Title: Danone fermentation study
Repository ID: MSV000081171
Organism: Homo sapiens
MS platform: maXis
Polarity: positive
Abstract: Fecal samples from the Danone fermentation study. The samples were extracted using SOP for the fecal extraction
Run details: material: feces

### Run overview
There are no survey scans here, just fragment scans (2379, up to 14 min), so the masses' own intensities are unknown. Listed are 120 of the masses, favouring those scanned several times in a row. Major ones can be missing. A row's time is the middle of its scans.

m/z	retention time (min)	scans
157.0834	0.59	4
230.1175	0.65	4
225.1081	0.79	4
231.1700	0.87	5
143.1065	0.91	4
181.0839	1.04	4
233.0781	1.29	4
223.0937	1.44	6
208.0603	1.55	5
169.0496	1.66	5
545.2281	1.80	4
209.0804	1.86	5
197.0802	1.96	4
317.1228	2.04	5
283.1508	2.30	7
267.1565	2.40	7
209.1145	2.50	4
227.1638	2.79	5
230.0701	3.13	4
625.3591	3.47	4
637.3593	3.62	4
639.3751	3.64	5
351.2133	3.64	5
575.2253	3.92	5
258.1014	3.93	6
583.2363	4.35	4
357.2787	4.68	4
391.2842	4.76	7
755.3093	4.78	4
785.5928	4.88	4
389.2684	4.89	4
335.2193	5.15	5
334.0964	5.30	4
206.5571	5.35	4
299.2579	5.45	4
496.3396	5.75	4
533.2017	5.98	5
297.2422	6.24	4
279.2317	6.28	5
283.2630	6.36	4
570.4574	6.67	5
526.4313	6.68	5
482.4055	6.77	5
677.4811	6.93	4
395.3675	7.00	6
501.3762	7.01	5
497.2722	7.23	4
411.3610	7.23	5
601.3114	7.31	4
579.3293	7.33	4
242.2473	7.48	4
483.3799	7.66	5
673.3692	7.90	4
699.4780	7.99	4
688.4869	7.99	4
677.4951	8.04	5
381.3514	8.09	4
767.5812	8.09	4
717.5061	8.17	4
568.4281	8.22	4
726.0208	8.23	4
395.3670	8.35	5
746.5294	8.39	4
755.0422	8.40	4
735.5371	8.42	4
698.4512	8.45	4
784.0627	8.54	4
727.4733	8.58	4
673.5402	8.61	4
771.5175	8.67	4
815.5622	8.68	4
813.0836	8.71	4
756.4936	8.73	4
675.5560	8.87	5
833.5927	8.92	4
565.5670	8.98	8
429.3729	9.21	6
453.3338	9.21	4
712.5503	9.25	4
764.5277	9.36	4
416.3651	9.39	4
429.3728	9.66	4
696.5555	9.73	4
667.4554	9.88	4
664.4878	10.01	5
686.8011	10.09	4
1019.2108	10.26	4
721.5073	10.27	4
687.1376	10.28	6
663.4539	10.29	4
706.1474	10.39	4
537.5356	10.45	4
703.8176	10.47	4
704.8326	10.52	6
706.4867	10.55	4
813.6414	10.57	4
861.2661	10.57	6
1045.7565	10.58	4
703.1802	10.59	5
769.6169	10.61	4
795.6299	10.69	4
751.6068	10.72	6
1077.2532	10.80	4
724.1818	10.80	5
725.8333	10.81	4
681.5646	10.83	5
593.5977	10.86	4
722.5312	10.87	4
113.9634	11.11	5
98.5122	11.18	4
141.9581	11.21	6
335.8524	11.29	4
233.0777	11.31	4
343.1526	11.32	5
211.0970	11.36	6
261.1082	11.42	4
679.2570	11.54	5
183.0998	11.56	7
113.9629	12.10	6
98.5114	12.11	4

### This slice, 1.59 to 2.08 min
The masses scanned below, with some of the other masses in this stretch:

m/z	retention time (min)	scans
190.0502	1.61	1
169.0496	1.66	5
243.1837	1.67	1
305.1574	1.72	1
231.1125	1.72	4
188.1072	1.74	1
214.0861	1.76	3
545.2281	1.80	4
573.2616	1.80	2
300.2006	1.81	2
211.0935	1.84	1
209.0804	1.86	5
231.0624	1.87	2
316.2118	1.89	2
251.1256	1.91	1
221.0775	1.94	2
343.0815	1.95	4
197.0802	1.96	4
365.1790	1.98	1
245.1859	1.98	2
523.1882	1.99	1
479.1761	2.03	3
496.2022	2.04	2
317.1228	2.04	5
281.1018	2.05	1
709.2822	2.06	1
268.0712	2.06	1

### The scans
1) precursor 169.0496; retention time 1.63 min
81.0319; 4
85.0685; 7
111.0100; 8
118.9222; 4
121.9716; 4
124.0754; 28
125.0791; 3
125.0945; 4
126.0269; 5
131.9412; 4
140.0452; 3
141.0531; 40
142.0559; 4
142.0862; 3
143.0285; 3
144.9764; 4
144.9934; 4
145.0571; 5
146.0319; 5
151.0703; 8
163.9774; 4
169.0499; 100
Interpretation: Ion formula C8H9O4+; adduct and structure open. A better scan would help confirm this.

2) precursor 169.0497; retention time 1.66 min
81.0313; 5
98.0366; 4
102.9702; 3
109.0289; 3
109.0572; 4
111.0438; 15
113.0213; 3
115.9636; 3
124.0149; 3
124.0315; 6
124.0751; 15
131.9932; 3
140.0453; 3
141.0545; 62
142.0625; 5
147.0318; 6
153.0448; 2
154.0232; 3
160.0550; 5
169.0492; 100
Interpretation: Likely formula C8H8O4 ([M+H]+, ion C8H9O4+). Estimated probability 0.89.
Assigned peaks: 109.0289 = C6H5O2+ loss of C2H4O2; 111.0438 = C6H7O2+ loss of C2H2O2; 141.0545 = C7H9O3+ loss of CO; 169.0492 = C8H9O4+ precursor
Structure candidates for C8H8O4 [M+H]+, most likely first: (2,5-dihydroxy-4-methylphenyl) formate, Cc1cc(O)c(OC=O)cc1O: 0.13; not listed: 0.87

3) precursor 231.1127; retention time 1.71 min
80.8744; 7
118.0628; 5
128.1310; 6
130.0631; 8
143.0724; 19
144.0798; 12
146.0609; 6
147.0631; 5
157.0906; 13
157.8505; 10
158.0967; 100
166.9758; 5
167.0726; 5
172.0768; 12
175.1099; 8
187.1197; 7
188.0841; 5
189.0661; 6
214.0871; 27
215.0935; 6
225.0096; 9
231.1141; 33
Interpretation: [M+H]+ of C13H14N2O2; a weak lead is Tetrahydroharman-3-carboxylic acid, CC1NC(C(=O)O)Cc2c1[nH]c1ccccc21 or something close to it. Estimated probability 0.60. Class: Indoles and derivatives.
Assigned peaks: 143.0724 = C10H9N+•; 144.0798 = C10H10N+ loss of C3H5NO2; 158.0967 = C11H12N+ loss of C2H3NO2; 189.0661 = C10H9N2O2+ loss of C3H6; 231.1141 = C13H15N2O2+ precursor
Structure candidates for C13H14N2O2 [M+H]+, most likely first: Tetrahydroharman-3-carboxylic acid, CC1NC(C(=O)O)Cc2c1[nH]c1ccccc21: 0.43; N-[2-(2-methyl-1H-indol-3-yl)ethyl]-2-oxoacetamide, Cc1[nH]c2ccccc2c1CCNC(=O)C=O: 0.13; not listed: 0.44

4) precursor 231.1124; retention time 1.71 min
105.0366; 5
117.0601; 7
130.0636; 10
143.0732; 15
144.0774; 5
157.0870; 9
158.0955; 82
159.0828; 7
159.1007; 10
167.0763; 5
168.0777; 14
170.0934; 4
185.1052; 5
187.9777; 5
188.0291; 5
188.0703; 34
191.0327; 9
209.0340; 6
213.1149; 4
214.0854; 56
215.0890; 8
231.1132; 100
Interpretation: Tentatively Tetrahydroharman-3-carboxylic acid, CC1NC(C(=O)O)Cc2c1[nH]c1ccccc21 (C13H14N2O2, [M+H]+). Estimated probability 0.70. Class: Harmala alkaloids. A better scan would help confirm this.
Assigned peaks: 143.0732 = C10H9N+•; 158.0955 = C11H12N+ loss of C2H3NO2; 188.0703 = C11H10NO2+ loss of C2H5N; 214.0854 = C13H12NO2+ loss of NH3; 231.1132 = C13H15N2O2+ precursor
Structure candidates for C13H14N2O2 [M+H]+, most likely first: Tetrahydroharman-3-carboxylic acid, CC1NC(C(=O)O)Cc2c1[nH]c1ccccc21: 0.70; not listed: 0.30

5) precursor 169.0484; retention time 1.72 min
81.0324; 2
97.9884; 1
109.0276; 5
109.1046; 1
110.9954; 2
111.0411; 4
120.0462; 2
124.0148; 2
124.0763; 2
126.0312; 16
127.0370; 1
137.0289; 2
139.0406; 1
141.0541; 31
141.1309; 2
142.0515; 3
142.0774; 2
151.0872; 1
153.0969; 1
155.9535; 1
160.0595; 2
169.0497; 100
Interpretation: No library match. No confident formula. Losses from the precursor: CO to 141.0541, C2H4O2 to 109.0276. Fragments with one fitting formula: 141.0541 C7H9O3+.

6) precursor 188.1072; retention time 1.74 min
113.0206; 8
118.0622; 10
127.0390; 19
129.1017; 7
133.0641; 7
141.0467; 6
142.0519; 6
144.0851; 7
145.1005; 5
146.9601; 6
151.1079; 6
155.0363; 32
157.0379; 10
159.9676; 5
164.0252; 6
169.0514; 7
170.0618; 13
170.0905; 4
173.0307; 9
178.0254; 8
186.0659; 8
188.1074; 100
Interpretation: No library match. No confident formula. Losses from the precursor: HNCO to 145.1005. Fragments with one fitting formula: 145.1005 C11H13+.

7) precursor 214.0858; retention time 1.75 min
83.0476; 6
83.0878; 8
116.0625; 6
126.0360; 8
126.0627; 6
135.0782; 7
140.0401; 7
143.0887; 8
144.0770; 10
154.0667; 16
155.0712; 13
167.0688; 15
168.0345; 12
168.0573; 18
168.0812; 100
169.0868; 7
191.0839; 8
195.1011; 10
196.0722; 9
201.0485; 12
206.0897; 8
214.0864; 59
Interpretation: Comes out with scan 3, and the two masses fit one molecule, C13H14N2O2, as [M+H]+ there and [M+H-NH3]+ here. So this ion is probably C13H12NO2+.
Assigned peaks: 168.0573 = C12H8O+•; 168.0812 = C12H10N+ loss of CH2O2; 214.0864 = C13H12NO2+ precursor

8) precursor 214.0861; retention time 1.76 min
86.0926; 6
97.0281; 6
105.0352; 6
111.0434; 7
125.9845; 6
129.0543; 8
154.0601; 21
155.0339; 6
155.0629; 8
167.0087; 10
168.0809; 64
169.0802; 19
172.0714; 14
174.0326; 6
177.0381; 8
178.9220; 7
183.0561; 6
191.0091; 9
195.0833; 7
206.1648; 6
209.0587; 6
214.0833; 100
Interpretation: Appears at about the same time as scan 3, and together they fit one molecule, C13H14N2O2, as [M+H]+ there and [M+H-NH3]+ here. Without that clue: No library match. No confident formula. Losses from the precursor: CH2O2 to 168.0809. Fragments with one fitting formula: 168.0809 C12H10N+.

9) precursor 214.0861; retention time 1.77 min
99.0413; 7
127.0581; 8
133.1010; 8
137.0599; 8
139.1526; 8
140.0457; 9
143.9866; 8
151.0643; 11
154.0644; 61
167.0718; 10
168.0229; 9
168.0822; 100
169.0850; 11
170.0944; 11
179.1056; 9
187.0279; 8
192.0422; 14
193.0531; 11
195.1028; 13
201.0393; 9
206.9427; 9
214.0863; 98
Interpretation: Comes out with scan 3, and the two masses fit one molecule, C13H14N2O2, as [M+H]+ there and [M+H-NH3]+ here. That would make the ion C13H12NO2+.

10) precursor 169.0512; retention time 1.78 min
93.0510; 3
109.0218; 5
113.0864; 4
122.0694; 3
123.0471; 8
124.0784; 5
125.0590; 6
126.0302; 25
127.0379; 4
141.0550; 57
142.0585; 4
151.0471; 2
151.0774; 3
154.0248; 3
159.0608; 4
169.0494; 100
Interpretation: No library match. No confident formula. Losses from the precursor: CO to 141.0550. Fragments with one fitting formula: 141.0550 C7H9O3+.

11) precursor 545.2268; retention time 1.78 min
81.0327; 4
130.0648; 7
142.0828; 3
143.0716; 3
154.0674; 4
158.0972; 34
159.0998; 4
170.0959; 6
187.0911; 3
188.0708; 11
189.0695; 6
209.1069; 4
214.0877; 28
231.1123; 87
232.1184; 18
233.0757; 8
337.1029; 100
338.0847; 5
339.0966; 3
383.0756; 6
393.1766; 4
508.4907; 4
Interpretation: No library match. No confident formula. Fragments with one fitting formula: 170.0959 C12H12N+, 130.0648 C9H8N+.

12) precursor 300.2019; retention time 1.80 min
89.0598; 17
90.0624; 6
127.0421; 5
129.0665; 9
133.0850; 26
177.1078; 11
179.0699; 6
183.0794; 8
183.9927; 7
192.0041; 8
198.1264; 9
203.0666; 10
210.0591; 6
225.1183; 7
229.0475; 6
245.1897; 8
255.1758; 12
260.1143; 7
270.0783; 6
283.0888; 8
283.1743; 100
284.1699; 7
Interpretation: Tentatively Hexaethylene glycol, OCCOCCOCCOCCOCCOCCO (C12H26O7, [M+NH4]+). A better scan would help confirm this. Estimated probability 0.54.
Assigned peaks: 89.0598 = C4H9O2+; 133.0850 = C6H13O3+; 283.1743 = C12H27O7+ loss of NH3; 284.1699 = C11H26NO7+ loss of CH4
Structure candidates for C12H26O7 [M+NH4]+, most likely first: Hexaethylene glycol, OCCOCCOCCOCCOCCOCCO: 0.54; not listed: 0.46

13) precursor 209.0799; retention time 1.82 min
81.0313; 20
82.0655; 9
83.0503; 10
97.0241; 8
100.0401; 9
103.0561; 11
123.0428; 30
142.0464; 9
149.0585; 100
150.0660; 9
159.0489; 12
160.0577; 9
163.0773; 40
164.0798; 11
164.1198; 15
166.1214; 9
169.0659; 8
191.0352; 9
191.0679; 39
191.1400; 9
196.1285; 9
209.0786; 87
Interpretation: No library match. No confident formula. Losses from the precursor: H2O to 191.0679, C2H4O2 to 149.0585.

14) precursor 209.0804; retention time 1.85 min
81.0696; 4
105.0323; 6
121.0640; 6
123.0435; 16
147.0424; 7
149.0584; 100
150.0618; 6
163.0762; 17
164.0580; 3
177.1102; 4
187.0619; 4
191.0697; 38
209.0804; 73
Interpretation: Ion formula C11H13O4+; adduct and structure open. A better scan would help confirm this.

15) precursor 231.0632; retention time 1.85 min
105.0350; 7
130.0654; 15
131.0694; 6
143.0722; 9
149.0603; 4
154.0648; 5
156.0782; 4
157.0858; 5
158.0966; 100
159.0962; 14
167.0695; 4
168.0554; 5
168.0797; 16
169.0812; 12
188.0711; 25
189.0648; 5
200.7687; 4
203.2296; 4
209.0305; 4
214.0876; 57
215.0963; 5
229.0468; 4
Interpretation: Ion formula C11H12NaO4+; adduct and structure open. Another ion of the same compound would help confirm this. Much of the strong signal is not assigned to this ion.

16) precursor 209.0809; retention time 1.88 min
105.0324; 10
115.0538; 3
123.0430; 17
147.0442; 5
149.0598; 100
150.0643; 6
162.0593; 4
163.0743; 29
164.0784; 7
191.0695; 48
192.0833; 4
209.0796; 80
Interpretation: Likely formula C11H12O4 ([M+H]+, ion C11H13O4+). A better scan would help confirm this. Estimated probability 0.76.
Assigned peaks: 105.0324 = C7H5O+; 123.0430 = C7H7O2+ loss of C4H6O2; 147.0442 = C9H7O2+ loss of C2H6O2; 149.0598 = C9H9O2+ loss of C2H4O2; 163.0743 = C10H11O2+ loss of CH2O2; 191.0695 = C11H11O3+ loss of H2O; 209.0796 = C11H13O4+ precursor

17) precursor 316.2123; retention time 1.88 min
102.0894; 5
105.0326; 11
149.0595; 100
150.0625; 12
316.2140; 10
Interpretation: Ion formula probably C16H30NO5+. A better scan would help confirm this. Estimated probability 0.68.
Assigned peaks: 105.0326 = C7H5O+; 149.0595 = C9H9O2+; 316.2140 = C16H30NO5+ precursor

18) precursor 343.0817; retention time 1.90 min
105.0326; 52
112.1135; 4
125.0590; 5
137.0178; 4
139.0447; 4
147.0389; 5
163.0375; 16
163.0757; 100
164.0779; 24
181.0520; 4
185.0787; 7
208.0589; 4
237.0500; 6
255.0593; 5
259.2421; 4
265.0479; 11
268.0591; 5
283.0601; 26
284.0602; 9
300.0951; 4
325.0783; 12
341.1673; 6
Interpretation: Ion formula probably C18H15O7+. A better scan would help confirm this. Estimated probability 0.81.
Assigned peaks: 105.0326 = C7H5O+; 125.0590 = C7H9O2+; 163.0757 = C10H11O2+; 283.0601 = C16H11O5+ loss of C2H4O2

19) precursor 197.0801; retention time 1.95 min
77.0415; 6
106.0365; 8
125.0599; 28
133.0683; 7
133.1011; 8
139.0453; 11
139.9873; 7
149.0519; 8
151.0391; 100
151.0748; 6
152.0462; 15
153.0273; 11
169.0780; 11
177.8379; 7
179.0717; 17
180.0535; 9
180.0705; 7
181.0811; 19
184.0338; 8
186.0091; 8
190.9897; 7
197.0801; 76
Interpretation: Likely formula C10H12O4 ([M+H]+, ion C10H13O4+). A better scan would help confirm this. Estimated probability 0.76.
Assigned peaks: 125.0599 = C7H9O2+ loss of C3H4O2; 151.0391 = C8H7O3+ loss of C2H6O; 151.0748 = C9H11O2+ loss of CH2O2; 152.0462 = C8H8O3+•; 197.0801 = C10H13O4+ precursor
Structure candidates for C10H12O4 [M+H]+, most likely first: 6-(1-hydroxypropan-2-yl)-1,3-benzodioxol-5-ol, CC(CO)c1cc2c(cc1O)OCO2: 0.18; beta-Hydroxypropiovanillone, COc1cc(C(=O)CCO)ccc1O: 0.04; 7-(2-hydroxypropyl)-1,3-benzodioxol-5-ol, CC(O)Cc1cc(O)cc2c1OCO2: 0.03; not listed: 0.75

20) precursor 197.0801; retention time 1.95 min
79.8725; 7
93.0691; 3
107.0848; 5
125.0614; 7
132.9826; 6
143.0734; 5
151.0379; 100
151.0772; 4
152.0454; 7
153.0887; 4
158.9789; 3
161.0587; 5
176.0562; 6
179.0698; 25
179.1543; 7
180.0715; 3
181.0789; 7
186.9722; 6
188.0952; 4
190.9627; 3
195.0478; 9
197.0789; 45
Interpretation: Likely formula C10H12O4 ([M+H]+, ion C10H13O4+). A better scan would help confirm this. Estimated probability 0.89.
Assigned peaks: 107.0848 = C8H11+ loss of C2H2O4; 151.0379 = C8H7O3+ loss of C2H6O; 161.0587 = C10H9O2+ loss of 2 H2O; 179.0698 = C10H11O3+ loss of H2O; 197.0789 = C10H13O4+ precursor

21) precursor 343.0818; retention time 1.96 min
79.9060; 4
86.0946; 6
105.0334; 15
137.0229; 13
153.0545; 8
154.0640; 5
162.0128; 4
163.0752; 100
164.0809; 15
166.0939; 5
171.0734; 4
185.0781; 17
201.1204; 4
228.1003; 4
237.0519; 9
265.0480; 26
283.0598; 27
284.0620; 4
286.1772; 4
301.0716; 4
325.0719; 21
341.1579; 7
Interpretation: Ion formula probably C18H15O7+. Estimated probability 0.65.
Assigned peaks: 105.0334 = C7H5O+; 137.0229 = C7H5O3+; 153.0545 = C8H9O3+; 163.0752 = C10H11O2+; 283.0598 = C16H11O5+ loss of C2H4O2

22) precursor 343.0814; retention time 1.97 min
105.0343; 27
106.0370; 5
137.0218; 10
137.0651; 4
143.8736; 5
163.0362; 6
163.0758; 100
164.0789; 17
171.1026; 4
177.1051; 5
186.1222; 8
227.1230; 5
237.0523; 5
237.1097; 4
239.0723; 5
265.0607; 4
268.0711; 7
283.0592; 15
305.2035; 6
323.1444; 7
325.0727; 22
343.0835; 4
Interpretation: Ion formula probably C18H15O7+. A better scan would help confirm this. Estimated probability 0.81.
Assigned peaks: 105.0343 = C7H5O+; 163.0758 = C10H11O2+; 283.0592 = C16H11O5+ loss of C2H4O2; 343.0835 = C18H15O7+ precursor

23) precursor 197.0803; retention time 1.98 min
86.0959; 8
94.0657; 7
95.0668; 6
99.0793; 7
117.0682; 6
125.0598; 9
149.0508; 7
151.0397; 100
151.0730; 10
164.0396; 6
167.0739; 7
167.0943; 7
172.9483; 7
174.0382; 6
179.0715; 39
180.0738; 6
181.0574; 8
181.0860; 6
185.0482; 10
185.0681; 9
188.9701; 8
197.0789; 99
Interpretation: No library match. No confident formula. Fragments with one fitting formula: 125.0598 C7H9O2+.

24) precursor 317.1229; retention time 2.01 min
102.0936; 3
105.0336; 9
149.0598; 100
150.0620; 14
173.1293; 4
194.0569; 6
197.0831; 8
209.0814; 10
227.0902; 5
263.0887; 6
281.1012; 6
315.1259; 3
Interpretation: Likely formula C14H20O8 ([M+H]+, ion C14H21O8+). Estimated probability 0.82.
Assigned peaks: 105.0336 = C7H5O+; 149.0598 = C9H9O2+; 209.0814 = C11H13O4+; 227.0902 = C11H15O5+ loss of C3H6O3; 281.1012 = C14H17O6+ loss of 2 H2O

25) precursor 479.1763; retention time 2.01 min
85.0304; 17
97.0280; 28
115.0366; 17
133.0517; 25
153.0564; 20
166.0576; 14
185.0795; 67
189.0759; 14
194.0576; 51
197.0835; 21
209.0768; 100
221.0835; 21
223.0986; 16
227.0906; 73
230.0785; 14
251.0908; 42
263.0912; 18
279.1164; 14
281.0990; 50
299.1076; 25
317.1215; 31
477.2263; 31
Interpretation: Ion formula C20H31O13+; adduct and structure open. A better scan would help confirm this. Much of the strong signal is not assigned to this ion.

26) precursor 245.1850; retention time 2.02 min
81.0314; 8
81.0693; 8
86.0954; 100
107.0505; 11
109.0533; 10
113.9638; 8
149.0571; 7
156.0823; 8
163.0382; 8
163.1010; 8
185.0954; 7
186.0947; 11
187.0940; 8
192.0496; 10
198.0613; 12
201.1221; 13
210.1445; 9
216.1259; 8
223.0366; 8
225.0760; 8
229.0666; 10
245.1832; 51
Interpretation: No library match. No confident formula. Fragments with one fitting formula: 81.0693 C6H9+.

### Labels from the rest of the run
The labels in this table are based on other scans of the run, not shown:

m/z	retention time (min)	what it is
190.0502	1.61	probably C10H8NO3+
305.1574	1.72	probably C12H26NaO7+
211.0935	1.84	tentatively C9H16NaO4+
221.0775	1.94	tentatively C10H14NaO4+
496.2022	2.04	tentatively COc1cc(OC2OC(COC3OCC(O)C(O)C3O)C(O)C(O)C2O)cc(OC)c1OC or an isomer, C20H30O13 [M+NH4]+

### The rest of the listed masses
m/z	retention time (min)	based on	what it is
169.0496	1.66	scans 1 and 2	probably C8H8O4 [M+H]+
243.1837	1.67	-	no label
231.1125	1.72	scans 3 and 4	tentatively Tetrahydroharman-3-carboxylic acid or an isomer, C13H14N2O2 [M+H]+
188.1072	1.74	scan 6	no label
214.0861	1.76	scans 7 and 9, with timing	probably [M+H-NH3]+ of the molecule that gives 231.1125 (tentatively Tetrahydroharman-3-carboxylic acid or an isomer)
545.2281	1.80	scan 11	no label
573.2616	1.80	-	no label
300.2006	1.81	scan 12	tentatively Hexaethylene glycol, C12H26O7 [M+NH4]+, usually a lab contaminant
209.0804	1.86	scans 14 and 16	probably C11H12O4 [M+H]+
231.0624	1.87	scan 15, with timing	probably [M+Na]+ of the molecule that gives 209.0804 (C11H12O4)
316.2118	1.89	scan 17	tentatively C16H30NO5+
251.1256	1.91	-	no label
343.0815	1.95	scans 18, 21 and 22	tentatively C18H15O7+
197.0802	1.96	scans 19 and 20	probably C10H12O4 [M+H]+
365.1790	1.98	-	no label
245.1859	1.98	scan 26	no label
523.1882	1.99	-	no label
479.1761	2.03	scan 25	probably C20H31O13+ (the spectrum may be mixed)
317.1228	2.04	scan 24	probably C14H20O8 [M+H]+
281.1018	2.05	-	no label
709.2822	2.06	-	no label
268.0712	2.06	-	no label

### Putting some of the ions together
- At 1.72 min, 2 masses probably come from one molecule, tentatively Tetrahydroharman-3-carboxylic acid or an isomer (C13H14N2O2): 231.1125 [M+H]+ and 214.0861 [M+H-NH3]+.
- At 1.86 min, 2 masses probably come from one molecule, C11H12O4: 209.0804 [M+H]+ and 231.0624 [M+Na]+.